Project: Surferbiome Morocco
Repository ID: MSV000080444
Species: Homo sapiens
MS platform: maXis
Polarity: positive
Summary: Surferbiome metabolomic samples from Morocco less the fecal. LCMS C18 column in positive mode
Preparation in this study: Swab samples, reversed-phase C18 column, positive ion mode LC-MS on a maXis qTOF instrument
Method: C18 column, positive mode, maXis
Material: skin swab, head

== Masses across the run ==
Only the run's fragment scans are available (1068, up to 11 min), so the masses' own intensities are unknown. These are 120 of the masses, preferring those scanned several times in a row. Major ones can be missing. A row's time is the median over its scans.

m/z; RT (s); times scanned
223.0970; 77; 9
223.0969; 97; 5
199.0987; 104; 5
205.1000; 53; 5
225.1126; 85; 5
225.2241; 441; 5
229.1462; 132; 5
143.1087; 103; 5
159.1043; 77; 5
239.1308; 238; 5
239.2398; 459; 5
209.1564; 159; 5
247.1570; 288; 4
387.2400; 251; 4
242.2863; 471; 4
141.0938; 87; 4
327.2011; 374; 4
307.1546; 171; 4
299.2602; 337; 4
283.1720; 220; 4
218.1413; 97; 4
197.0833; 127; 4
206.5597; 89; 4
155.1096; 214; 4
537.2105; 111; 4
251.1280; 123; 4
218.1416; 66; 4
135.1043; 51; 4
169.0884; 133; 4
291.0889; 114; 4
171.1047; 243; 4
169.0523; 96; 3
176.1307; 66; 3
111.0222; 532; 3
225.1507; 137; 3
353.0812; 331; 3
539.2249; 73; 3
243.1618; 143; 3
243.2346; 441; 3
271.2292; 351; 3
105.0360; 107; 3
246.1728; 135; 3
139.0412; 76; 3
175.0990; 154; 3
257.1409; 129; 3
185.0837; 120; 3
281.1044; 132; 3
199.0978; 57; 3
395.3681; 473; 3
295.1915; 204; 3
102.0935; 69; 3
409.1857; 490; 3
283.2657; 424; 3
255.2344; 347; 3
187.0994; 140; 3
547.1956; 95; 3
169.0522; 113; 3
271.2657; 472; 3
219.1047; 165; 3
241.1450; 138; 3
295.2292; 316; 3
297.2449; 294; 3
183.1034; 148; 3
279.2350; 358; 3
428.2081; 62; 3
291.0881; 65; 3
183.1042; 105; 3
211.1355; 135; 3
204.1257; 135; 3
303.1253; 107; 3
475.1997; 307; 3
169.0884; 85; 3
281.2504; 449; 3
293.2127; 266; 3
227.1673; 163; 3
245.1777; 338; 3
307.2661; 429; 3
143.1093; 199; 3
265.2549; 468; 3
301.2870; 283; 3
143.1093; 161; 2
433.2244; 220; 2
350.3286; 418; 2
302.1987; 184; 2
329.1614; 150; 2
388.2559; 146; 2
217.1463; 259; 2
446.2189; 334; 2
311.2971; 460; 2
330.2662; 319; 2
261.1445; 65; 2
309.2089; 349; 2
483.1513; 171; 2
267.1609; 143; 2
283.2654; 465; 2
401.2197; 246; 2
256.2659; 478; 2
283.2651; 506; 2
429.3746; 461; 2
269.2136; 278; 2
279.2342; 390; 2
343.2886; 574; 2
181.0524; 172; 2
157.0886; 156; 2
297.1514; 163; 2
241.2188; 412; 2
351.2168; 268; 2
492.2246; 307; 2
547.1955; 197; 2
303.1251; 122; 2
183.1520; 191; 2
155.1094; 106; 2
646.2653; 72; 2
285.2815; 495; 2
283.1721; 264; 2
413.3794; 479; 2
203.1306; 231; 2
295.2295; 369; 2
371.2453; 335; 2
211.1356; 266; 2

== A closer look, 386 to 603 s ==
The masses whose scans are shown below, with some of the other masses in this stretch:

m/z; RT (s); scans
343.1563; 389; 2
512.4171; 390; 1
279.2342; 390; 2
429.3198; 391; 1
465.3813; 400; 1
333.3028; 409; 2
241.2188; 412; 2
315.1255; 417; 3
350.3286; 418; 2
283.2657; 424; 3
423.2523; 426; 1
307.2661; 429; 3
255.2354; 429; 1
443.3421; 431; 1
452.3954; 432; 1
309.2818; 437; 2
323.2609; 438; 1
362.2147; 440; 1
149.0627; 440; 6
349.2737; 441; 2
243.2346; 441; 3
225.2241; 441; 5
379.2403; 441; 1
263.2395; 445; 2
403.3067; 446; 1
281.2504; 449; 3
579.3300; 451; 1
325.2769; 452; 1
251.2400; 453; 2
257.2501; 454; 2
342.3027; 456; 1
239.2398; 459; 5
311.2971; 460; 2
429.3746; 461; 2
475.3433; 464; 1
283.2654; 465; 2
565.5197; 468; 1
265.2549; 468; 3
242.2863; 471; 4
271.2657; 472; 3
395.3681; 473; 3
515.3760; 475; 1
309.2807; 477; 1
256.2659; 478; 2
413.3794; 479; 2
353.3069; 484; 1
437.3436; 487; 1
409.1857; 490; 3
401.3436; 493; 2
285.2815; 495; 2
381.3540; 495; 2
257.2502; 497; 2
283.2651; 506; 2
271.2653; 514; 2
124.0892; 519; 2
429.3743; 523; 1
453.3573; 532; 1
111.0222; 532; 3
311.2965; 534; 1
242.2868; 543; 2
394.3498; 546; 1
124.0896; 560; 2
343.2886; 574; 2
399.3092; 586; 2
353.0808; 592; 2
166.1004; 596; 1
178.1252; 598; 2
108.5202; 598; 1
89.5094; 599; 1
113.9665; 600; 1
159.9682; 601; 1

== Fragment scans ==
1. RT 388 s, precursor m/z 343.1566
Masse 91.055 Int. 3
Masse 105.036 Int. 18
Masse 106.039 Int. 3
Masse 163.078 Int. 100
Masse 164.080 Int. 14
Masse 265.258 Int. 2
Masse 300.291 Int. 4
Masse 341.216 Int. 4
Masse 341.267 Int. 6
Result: [M+H]+ of C20H22O5; best candidate, uncertain: Di(propylene glycol) dibenzoate, CC(COCC(C)OC(=O)c1ccccc1)OC(=O)c1ccccc1. A better scan would help confirm this.
Possible structures for C20H22O5 [M+H]+ (probability):
- Di(propylene glycol) dibenzoate, CC(COCC(C)OC(=O)c1ccccc1)OC(=O)c1ccccc1, p=50%
- 3-(3-benzoyloxypropoxy)propyl benzoate, O=C(OCCCOCCCOC(=O)c1ccccc1)c1ccccc1, p=6%
- 2-(2-benzoyloxypropoxy)propyl benzoate, CC(COC(=O)c1ccccc1)OCC(C)OC(=O)c1ccccc1, p=6%
- not listed, p=38%

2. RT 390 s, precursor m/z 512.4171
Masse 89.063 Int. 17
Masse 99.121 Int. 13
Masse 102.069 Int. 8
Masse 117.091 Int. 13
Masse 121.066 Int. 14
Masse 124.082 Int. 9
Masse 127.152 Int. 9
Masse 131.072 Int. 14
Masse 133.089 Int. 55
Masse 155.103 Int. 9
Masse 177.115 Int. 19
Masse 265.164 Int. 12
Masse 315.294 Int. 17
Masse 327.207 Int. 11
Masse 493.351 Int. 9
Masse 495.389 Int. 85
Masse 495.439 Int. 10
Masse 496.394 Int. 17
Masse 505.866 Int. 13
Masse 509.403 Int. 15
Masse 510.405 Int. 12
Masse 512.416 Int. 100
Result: Fragments: 495.389 C26H55O8+, 177.115 C8H17O4+. Tentative composition C26H58NO8+.

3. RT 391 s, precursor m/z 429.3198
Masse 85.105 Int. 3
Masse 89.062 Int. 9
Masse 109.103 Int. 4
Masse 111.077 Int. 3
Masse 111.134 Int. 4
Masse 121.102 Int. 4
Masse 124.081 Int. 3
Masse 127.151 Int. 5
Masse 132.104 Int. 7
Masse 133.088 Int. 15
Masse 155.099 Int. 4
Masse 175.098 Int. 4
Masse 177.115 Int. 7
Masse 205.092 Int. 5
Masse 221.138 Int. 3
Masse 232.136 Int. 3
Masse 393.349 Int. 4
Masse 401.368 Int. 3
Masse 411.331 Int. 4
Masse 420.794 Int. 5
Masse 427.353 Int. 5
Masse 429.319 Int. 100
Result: Tentative composition C22H46NaO6+. This ion alone may not settle the call.

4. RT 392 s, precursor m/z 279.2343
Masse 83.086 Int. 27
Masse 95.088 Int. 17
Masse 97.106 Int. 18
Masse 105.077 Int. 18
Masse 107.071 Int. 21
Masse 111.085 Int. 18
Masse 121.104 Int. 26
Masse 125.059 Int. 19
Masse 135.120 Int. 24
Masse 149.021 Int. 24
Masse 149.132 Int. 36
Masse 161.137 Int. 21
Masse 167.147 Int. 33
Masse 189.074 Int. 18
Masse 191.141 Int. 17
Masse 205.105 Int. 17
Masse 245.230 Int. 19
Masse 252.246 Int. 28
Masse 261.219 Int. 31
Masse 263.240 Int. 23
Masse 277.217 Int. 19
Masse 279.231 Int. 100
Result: Fragments: 135.120 C10H15+, 121.104 C9H13+, 83.086 C6H11+. Tentative composition C18H31O2+. Some main peaks are unassigned, so the spectrum may be mixed.

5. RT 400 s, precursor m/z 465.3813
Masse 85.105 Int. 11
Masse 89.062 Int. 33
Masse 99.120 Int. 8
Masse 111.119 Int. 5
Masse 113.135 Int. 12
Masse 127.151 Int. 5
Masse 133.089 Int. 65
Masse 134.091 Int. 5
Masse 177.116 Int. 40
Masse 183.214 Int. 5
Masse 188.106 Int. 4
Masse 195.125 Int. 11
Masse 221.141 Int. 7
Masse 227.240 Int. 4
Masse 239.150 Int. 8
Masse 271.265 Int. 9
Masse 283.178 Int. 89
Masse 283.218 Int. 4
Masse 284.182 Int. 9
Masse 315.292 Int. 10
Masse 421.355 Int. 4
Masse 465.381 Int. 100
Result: Fragment formulas: 315.292 C19H39O3+, 283.178 C12H27O7+, 271.265 C17H35O2+, 239.150 C10H23O6+, 195.125 C8H19O5+, 111.119 C8H15+. Likely formula C25H52O7 ([M+H]+, ion C25H53O7+).
Possible structures for C25H52O7 [M+H]+ (probability):
- CCCCCCCCCCCCCOCCOCCOCCOCCOCCOCCO, p=34%
- CC(C)CCCCCCCCCCOCCOCCOCCOCCOCCOCCO, p=13%
- not listed, p=53%

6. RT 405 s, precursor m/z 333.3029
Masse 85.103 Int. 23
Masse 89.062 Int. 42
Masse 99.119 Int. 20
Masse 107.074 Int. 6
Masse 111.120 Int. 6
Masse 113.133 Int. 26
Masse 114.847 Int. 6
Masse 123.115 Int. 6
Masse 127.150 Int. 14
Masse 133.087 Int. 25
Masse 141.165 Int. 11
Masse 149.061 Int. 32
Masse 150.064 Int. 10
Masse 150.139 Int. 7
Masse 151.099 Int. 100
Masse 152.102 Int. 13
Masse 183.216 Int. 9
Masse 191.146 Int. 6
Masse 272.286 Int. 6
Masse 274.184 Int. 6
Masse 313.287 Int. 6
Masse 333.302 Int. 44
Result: Assigned ions: 151.099 C6H15O4+, 113.133 C8H17+, 85.103 C6H13+. Tentatively 2-[2-(2-tridecoxyethoxy)ethoxy]ethanol, CCCCCCCCCCCCCOCCOCCOCCO or a related isomer (C19H40O4, [M+H]+).
Possible structures for C19H40O4 [M+H]+ (probability):
- 2-[2-(2-tridecoxyethoxy)ethoxy]ethanol, CCCCCCCCCCCCCOCCOCCOCCO, p=41%
- not listed, p=59%

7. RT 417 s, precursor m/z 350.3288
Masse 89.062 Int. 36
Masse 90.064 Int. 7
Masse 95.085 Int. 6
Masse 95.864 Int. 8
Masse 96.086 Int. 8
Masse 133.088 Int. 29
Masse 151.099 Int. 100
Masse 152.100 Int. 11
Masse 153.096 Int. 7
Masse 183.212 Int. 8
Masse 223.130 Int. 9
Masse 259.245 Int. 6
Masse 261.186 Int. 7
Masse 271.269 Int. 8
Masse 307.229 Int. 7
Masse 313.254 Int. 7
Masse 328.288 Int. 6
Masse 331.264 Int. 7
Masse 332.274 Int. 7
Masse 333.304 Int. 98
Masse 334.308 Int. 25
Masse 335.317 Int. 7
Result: Tentatively 2-[2-(2-tridecoxyethoxy)ethoxy]ethanol, CCCCCCCCCCCCCOCCOCCOCCO or a related isomer (C19H40O4, [M+NH4]+). A better scan would help confirm this.

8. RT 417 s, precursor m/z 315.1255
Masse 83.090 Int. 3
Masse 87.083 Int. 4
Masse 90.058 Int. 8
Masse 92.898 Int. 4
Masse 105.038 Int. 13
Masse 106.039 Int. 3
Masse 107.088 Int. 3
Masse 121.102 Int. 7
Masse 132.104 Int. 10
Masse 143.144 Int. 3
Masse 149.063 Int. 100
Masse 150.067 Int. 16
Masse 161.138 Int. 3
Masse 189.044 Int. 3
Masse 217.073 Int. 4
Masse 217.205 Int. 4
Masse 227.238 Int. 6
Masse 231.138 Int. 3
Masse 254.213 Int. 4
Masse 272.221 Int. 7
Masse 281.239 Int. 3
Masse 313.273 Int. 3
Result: Likely formula C18H18O5 ([M+H]+, ion C18H19O5+). Some main peaks are unassigned, so the spectrum may be mixed.

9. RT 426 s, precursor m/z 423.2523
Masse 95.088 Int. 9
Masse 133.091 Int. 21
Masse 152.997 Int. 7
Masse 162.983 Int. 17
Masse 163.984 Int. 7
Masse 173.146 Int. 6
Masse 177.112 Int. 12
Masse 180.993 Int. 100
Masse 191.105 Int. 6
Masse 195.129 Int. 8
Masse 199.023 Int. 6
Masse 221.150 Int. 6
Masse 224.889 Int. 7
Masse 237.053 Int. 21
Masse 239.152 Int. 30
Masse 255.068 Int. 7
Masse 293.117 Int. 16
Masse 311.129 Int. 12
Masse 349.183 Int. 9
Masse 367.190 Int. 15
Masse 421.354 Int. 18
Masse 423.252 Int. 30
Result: Tentative composition C20H40O7P+. A better scan would help confirm this.
Possible structures for C20H39O7P [M+H]+ (probability):
- dibutyl 2-dibutoxyphosphorylbutanedioate, CCCCOC(=O)CC(C(=O)OCCCC)P(=O)(OCCCC)OCCCC, p=25%
- (1,4-dioctoxy-1,4-dioxobutan-2-yl)phosphonic acid, CCCCCCCCOC(=O)CC(C(=O)OCCCCCCCC)P(=O)(O)O, p=4%
- not listed, p=71%

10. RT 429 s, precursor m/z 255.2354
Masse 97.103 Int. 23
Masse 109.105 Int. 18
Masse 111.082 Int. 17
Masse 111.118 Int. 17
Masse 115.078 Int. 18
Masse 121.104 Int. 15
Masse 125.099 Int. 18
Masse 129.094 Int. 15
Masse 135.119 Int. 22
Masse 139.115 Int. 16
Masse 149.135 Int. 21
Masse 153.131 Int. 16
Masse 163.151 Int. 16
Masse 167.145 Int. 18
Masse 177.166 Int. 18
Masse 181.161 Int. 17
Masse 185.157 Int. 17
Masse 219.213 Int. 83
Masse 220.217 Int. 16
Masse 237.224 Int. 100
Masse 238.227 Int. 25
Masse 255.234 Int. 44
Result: Assigned product ions: 237.224 C16H29O+, 219.213 C16H27+, 135.119 C10H15+, 97.103 C7H13+. Composition C16H31O2+; not identified further.

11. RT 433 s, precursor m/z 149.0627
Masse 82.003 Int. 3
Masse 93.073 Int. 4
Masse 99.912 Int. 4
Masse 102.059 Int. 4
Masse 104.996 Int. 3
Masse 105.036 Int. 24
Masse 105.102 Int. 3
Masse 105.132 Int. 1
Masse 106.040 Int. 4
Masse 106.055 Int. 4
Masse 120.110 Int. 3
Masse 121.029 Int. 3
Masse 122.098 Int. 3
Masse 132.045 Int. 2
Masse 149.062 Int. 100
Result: No annotation.

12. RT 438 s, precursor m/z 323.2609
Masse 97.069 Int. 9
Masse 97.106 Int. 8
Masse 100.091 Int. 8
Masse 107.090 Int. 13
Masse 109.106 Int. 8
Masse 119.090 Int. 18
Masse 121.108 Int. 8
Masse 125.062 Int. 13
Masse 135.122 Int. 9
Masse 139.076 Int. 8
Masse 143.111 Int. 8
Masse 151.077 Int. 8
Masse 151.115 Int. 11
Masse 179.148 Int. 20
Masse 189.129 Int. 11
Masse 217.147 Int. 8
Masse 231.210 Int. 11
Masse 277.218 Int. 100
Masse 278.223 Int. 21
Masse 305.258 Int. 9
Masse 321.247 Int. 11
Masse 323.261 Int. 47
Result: Fragments: 277.218 C18H29O2+, 231.210 C17H27+, 125.062 C7H9O2+. Composition C20H35O3+; not identified further.

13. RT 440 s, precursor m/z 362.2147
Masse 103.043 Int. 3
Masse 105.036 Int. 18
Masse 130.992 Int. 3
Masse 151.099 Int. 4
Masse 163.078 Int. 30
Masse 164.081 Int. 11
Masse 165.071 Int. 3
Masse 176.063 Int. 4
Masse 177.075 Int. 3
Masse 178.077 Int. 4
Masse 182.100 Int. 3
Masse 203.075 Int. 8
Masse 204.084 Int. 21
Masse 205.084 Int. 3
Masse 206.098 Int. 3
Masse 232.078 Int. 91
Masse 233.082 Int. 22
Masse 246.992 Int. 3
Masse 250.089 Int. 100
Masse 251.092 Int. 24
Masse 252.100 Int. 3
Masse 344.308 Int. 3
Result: Assigned product ions: 250.089 C16H12NO2+, 232.078 C16H10NO+, 206.098 C15H12N+, 204.084 C15H10N+. Level 3: C24H27NO2 | [M+H]+ | Octocrylene or isomer | C(OC(=O)C(C#N)=C(c1ccccc1)c1ccccc1)C(CC)CCCC

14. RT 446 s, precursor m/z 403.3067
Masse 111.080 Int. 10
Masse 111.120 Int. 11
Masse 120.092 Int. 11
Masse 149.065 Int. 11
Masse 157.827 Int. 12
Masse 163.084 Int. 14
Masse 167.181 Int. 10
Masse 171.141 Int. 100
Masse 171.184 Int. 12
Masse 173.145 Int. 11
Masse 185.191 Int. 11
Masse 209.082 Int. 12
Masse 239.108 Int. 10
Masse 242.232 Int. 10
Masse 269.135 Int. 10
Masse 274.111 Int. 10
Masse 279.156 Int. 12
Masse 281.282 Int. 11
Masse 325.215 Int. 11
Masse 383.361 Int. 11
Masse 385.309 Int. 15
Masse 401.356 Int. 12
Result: Tentative composition C22H43O6+. A better scan would help confirm this.

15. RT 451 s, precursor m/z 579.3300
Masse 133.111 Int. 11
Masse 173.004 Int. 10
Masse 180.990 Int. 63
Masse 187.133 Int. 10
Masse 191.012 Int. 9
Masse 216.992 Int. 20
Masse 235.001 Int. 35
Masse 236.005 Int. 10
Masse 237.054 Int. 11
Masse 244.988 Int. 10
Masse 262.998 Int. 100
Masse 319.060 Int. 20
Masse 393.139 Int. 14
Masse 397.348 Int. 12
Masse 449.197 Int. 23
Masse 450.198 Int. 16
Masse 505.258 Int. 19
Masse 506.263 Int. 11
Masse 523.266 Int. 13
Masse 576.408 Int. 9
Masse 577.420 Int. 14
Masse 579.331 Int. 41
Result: Likely formula C28H51O10P ([M+H]+, ion C28H52O10P+). A better scan would help confirm this.
Possible structures for C28H51O10P [M+H]+ (probability):
- CCCCOC(=O)CC(C(=O)OCCCC)P(=O)(OCCCC)C(CC(=O)OCCCC)C(=O)OCCCC (in silico), p=13%
- not listed, p=87%

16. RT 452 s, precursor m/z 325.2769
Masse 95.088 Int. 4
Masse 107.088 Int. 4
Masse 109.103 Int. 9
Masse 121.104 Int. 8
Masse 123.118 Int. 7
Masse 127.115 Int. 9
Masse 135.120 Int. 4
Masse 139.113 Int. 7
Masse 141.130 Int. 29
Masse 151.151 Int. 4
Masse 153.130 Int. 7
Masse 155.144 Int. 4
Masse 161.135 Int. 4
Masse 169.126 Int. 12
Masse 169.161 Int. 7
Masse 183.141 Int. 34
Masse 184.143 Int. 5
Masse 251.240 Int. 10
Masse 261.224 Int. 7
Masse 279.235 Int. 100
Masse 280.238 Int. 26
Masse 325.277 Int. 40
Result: Fragments: 279.235 C18H31O2+, 251.240 C17H31O+, 183.141 C11H19O2+, 141.130 C9H17O+, 127.115 C8H15O+, 109.103 C8H13+. Tentatively the lipid FA 18:2;O ethyl ester (C20H36O3, [M+H]+).

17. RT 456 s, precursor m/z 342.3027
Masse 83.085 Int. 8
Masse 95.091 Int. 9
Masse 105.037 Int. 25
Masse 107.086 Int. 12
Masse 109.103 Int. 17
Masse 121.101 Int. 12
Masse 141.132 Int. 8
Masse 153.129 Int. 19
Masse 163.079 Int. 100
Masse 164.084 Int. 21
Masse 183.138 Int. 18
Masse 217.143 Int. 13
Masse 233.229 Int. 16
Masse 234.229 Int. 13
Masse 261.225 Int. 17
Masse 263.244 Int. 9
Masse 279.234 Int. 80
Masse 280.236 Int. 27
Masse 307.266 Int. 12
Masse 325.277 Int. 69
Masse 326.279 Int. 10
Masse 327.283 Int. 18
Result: Elutes with scan 16, and the two masses fit one molecule, C20H36O3, as [M+H]+ there and [M+NH4]+ here. So this ion is probably C20H40NO3+.

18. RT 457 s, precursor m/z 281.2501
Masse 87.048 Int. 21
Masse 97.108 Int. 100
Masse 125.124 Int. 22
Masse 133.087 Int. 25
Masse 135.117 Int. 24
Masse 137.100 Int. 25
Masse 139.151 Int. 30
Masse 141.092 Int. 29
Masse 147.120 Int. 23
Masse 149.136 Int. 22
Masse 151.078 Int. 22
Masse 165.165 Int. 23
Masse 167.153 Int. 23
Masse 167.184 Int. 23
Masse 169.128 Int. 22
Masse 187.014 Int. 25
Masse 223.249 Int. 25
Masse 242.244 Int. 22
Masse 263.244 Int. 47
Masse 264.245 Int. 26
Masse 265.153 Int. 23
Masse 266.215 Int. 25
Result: Fragment formulas: 165.165 C12H21+, 147.120 C11H15+, 141.092 C8H13O2+, 135.117 C10H15+. Tentative composition C18H33O2+. Some main peaks are unassigned, so the spectrum may be mixed.

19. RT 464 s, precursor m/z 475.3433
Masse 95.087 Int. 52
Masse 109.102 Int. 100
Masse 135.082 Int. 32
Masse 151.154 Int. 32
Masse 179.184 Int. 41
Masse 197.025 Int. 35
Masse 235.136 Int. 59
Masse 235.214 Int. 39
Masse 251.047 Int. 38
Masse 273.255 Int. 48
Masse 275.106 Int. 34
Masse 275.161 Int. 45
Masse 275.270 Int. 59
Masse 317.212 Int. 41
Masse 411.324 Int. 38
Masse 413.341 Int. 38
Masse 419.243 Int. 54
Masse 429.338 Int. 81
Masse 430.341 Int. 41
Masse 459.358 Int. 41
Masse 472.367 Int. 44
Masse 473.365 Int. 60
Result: Tentative composition C29H47O5+. A better scan would help confirm this. Some main peaks are unassigned, so the spectrum may be mixed.

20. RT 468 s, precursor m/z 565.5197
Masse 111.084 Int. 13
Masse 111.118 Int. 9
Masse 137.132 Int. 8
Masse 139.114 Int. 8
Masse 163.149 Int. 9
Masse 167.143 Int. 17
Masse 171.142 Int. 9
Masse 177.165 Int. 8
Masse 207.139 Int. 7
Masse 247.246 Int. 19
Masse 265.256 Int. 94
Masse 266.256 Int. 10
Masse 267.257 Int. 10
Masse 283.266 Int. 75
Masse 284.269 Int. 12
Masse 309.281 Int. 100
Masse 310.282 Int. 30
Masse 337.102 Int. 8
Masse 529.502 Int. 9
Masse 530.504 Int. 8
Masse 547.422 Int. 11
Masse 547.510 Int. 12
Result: Assigned product ions: 309.281 C20H37O2+, 283.266 C18H35O2+, 265.256 C18H33O+, 247.246 C18H31+. Composition C36H69O4+; not identified further.

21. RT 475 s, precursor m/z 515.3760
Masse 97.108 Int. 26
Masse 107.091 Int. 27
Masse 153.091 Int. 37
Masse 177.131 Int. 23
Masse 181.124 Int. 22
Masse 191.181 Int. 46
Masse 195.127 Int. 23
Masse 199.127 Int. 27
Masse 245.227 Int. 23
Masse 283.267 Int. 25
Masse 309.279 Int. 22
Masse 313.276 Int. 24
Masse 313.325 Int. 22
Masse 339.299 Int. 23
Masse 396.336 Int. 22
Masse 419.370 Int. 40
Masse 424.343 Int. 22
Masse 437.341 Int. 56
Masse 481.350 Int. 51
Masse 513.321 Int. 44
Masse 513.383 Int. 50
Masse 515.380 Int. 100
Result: Fragment formulas: 437.341 C30H45O2+, 419.370 C31H47+, 191.181 C14H23+. Tentative composition C32H51O5+.

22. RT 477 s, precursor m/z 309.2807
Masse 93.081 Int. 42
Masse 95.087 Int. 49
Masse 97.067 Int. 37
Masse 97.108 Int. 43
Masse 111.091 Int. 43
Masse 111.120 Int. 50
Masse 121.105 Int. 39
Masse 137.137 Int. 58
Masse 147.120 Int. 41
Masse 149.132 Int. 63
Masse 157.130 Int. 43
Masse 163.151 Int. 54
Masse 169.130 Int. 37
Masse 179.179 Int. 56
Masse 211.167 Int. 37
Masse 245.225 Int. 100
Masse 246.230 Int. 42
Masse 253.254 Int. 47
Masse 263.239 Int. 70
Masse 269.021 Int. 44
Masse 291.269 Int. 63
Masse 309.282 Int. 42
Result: Fragment formulas: 291.269 C20H35O+, 263.239 C18H31O+. Tentative composition C20H37O2+. Some main peaks are unassigned, so the spectrum may be mixed.

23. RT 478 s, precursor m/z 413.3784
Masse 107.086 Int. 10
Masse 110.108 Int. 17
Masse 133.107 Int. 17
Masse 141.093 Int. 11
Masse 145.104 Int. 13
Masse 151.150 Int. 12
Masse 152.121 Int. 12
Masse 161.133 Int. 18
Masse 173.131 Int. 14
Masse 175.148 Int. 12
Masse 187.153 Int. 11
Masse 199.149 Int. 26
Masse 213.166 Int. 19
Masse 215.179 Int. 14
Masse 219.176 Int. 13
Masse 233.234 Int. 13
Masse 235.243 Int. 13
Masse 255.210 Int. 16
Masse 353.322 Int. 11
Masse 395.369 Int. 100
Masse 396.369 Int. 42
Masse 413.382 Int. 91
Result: Assigned ions: 395.369 C29H47+, 213.166 C16H21+, 199.149 C15H19+. Tentative composition C29H49O+.

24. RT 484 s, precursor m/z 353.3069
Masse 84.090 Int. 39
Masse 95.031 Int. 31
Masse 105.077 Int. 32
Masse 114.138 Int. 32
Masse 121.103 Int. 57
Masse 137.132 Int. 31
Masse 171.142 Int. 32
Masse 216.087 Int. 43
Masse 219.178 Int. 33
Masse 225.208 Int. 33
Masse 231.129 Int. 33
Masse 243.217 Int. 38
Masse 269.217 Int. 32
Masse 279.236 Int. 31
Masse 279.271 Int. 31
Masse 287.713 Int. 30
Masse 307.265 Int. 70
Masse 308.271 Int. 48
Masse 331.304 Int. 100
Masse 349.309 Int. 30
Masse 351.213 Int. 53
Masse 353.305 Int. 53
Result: Losses from the precursor: C2H6O to 307.265. By mass alone: 121.103 C9H13+.

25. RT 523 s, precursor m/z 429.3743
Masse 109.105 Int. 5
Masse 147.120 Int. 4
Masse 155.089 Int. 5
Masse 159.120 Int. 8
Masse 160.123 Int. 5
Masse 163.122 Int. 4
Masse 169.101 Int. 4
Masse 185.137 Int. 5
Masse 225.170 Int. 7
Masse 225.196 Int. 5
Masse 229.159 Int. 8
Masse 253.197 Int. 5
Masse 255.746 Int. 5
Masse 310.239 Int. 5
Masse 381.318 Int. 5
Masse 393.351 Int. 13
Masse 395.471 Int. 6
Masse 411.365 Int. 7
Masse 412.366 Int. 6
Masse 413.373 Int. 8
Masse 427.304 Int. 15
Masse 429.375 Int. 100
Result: Fragments: 393.351 C29H45+, 229.159 C16H21O+, 159.120 C12H15+. Tentative composition C29H49O2+.

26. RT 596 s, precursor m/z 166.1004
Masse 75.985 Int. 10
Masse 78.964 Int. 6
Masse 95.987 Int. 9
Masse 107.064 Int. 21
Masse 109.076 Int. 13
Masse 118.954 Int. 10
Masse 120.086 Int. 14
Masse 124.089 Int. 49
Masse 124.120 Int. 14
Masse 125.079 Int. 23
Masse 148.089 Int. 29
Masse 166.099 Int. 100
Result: Tentative composition C8H12N3O+. A better scan would help confirm this.

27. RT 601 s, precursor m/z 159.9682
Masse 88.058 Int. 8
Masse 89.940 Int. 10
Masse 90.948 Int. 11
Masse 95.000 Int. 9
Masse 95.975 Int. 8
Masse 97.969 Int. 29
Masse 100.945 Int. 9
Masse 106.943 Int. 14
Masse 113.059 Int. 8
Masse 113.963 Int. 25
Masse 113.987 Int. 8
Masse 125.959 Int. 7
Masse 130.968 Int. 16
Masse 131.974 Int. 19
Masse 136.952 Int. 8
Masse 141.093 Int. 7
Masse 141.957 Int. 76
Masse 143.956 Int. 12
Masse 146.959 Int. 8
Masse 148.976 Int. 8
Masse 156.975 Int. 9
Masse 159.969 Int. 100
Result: Losses from the precursor: H2O to 141.957, CO to 131.974, CH2O2 to 113.963.

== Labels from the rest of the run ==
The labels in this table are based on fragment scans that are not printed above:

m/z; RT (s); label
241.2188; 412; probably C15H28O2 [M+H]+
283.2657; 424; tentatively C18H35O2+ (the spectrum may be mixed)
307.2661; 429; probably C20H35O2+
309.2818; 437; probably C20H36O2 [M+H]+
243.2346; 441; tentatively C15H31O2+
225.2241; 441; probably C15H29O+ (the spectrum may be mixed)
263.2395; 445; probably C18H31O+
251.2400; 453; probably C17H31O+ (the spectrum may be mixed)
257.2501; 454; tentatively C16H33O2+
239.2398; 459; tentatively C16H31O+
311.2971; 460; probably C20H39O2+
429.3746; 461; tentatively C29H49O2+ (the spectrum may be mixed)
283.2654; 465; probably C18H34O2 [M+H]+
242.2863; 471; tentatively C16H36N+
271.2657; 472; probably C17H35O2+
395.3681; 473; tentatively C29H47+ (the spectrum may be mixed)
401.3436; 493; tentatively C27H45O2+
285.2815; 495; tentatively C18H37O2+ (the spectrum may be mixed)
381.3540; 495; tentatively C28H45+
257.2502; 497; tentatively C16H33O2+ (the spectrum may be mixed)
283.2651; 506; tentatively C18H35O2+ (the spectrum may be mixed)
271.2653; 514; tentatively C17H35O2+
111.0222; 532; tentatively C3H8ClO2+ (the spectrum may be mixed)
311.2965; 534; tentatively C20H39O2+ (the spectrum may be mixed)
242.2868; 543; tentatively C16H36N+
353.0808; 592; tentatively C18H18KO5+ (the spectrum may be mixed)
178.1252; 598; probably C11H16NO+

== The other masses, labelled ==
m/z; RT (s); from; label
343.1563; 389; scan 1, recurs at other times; tentatively Di(propylene glycol) dibenzoate, C20H22O5 [M+H]+, usually a lab contaminant (perhaps background, or a peak's tail)
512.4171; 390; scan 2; tentatively C26H58NO8+
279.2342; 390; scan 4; tentatively C18H31O2+ (the spectrum may be mixed)
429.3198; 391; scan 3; tentatively C22H46NaO6+
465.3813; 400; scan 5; probably C25H52O7 [M+H]+
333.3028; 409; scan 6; tentatively 2-[2-(2-tridecoxyethoxy)ethoxy]ethanol or an isomer, C19H40O4 [M+H]+, usually a lab contaminant
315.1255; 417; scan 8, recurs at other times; probably C18H18O5 [M+H]+ (the spectrum may be mixed) (perhaps background, or a peak's tail)
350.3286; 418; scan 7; tentatively 2-[2-(2-tridecoxyethoxy)ethoxy]ethanol or an isomer, C19H40O4 [M+NH4]+, usually a lab contaminant
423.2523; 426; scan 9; tentatively C20H40O7P+
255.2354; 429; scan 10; C16H31O2+
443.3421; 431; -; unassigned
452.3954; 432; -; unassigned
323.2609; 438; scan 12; C20H35O3+
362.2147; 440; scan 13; tentatively Octocrylene or an isomer, C24H27NO2 [M+H]+, usually a lab contaminant
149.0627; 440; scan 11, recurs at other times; unassigned (perhaps background, or a peak's tail)
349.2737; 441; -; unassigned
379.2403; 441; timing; probably [M+NH4]+ of the molecule that gives 362.2147 (tentatively Octocrylene or an isomer), usually a lab contaminant
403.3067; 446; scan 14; tentatively C22H43O6+
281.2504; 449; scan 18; tentatively C18H33O2+ (the spectrum may be mixed)
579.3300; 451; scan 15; probably C28H51O10P [M+H]+
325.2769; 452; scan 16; tentatively FA 18:2;O ethyl ester, C20H36O3 [M+H]+
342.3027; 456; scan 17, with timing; probably [M+NH4]+ of the molecule that gives 325.2769 (tentatively FA 18:2;O ethyl ester)
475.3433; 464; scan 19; tentatively C29H47O5+ (the spectrum may be mixed)
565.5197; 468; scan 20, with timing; probably [2M+H]+ of the molecule that gives 283.2654 (C18H34O2)
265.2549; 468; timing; probably [M+H-H2O]+ of the molecule that gives 283.2654 (C18H34O2)
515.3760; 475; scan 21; tentatively C32H51O5+
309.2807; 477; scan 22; tentatively C20H37O2+ (the spectrum may be mixed)
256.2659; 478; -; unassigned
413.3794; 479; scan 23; tentatively C29H49O+
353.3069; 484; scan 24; unassigned
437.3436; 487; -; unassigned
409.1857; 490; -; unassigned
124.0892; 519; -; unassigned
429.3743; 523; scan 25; tentatively C29H49O2+
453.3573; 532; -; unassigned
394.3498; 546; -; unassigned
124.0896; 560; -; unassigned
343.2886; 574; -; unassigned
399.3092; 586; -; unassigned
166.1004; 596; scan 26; tentatively C8H12N3O+
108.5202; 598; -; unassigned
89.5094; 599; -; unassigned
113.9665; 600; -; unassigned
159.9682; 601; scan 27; unassigned

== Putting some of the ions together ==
- At 440 s, 2 masses probably come from one molecule, tentatively Octocrylene or an isomer (C24H27NO2), usually a lab contaminant: 362.2147 [M+H]+ and 379.2403 [M+NH4]+.
- At 452 s, 2 masses probably come from one molecule, tentatively FA 18:2;O ethyl ester (C20H36O3): 325.2769 [M+H]+ and 342.3027 [M+NH4]+.
- At 465 s, 3 masses probably come from one molecule, C18H34O2: 283.2654 [M+H]+, 265.2549 [M+H-H2O]+ and 565.5197 [2M+H]+.